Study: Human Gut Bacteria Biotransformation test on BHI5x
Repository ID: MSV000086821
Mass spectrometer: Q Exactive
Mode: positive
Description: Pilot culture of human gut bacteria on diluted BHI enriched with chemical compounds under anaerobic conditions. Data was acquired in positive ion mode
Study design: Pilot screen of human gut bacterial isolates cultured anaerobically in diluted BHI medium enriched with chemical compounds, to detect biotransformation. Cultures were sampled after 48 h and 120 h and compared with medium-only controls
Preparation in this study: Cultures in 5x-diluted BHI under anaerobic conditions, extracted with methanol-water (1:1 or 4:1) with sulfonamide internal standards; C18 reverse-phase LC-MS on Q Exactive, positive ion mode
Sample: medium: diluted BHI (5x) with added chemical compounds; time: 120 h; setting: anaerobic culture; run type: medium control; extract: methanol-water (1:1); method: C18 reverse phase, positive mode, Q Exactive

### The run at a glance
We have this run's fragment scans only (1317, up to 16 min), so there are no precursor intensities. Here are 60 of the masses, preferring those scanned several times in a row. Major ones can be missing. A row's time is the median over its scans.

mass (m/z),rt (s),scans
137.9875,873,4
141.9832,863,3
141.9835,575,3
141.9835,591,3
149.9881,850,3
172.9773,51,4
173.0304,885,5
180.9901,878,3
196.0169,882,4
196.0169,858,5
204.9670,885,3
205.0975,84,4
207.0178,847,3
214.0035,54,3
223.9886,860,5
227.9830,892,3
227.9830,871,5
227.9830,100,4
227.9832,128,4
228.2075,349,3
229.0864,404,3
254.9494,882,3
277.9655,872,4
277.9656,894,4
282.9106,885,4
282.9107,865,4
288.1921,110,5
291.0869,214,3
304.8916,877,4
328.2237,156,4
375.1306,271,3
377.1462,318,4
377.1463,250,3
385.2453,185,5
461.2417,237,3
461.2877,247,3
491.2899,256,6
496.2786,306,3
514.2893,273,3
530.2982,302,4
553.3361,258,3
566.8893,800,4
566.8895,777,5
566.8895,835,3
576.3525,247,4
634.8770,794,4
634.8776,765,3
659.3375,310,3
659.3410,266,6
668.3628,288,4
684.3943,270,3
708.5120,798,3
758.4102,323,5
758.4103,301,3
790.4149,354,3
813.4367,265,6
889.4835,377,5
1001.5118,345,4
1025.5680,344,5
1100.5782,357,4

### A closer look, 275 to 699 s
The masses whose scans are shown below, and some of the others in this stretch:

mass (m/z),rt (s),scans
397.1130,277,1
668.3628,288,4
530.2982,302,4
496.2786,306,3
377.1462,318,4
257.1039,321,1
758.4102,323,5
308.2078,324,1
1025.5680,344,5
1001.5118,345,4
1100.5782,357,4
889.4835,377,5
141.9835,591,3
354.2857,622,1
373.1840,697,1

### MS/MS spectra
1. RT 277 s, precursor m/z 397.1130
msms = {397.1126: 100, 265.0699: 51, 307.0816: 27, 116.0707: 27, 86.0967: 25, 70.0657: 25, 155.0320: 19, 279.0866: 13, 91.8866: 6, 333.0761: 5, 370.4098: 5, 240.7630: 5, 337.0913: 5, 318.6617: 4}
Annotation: C17H18N4NaO6+; most likely C17H18N4O6 as [M+Na]+. No structure assigned. Likely class: Pteridines and derivatives. Another ion of the same compound would help confirm this.
Fragment ions:
  70.0657 C4H8N+
  86.0967 C5H12N+
  116.0707 C5H10NO2+
  155.0320 C5H8NaO4+
  265.0699 C12H10N4NaO2+
  337.0913 C15H14N4NaO4+ (C2H4O2 lost)
  397.1126 precursor

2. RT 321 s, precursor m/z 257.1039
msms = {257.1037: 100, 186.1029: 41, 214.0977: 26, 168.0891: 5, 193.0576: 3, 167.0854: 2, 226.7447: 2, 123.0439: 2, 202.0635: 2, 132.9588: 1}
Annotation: Ion formula C13H13N4O2+; adduct and structure open. Likely class: Pteridines and derivatives.
Fragment ions:
  186.1029 C11H12N3+ (C2HNO2 lost)
  214.0977 C12H12N3O+ (HNCO lost)
  257.1037 precursor

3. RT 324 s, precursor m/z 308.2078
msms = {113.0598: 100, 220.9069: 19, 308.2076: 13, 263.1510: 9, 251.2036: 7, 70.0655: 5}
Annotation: Ion formula C14H30NO6+; adduct and structure open.
Fragment ions:
  113.0598 C6H9O2+
  308.2076 precursor

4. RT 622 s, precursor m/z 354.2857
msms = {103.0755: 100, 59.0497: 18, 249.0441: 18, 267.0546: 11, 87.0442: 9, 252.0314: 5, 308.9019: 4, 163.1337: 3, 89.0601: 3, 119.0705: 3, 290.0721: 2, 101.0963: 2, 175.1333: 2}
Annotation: C17H40NO6+; most likely C17H36O6 as [M+NH4]+. No structure assigned. Likely class: Organooxygen compounds.
Fragment ions:
  59.0497 C3H7O+
  87.0442 C4H7O2+
  103.0755 C5H11O2+
Ranked candidates for C17H36O6 [M+NH4]+:
  CCCCOCCOCCOCOCCOCCOCCCC 42%
  something else 58%

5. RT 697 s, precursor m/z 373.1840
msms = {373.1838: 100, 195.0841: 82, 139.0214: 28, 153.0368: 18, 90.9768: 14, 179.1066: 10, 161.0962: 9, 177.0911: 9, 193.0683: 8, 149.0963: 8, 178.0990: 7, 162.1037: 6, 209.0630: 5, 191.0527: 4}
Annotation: The ion is best explained as C22H29O3S+.
Fragment ions:
  139.0214 C7H7OS+
  149.0963 C10H13O+
  153.0368 C8H9OS+
  161.0962 C11H13O+
  177.0911 C11H13O2+
  179.1066 C11H15O2+
  191.0527 C11H11OS+
  193.0683 C11H13OS+
  195.0841 C11H15OS+
  209.0630 C11H13O2S+
  373.1838 precursor

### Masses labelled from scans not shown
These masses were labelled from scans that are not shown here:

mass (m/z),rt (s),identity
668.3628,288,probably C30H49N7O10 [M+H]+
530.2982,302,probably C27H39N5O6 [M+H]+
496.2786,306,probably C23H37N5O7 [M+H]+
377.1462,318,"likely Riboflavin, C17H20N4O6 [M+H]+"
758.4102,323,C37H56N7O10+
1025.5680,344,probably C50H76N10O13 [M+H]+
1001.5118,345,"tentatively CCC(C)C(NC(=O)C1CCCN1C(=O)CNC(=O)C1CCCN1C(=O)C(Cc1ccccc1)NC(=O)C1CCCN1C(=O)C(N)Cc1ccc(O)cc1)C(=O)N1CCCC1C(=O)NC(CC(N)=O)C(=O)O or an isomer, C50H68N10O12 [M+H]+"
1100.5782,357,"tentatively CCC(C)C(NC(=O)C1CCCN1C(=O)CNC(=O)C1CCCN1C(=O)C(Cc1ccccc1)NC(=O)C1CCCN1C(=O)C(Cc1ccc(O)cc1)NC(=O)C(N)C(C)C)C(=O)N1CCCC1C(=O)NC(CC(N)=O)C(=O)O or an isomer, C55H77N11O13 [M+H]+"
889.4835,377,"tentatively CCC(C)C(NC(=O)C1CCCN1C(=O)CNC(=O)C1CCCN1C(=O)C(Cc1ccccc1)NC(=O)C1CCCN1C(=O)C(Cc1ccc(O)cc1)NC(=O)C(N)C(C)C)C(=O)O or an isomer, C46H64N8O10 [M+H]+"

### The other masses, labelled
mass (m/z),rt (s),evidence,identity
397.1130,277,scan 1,probably C17H18N4O6 [M+Na]+
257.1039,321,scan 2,C13H13N4O2+
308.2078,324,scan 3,C14H30NO6+
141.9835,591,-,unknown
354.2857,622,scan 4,probably C17H36O6 [M+NH4]+
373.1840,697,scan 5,C22H29O3S+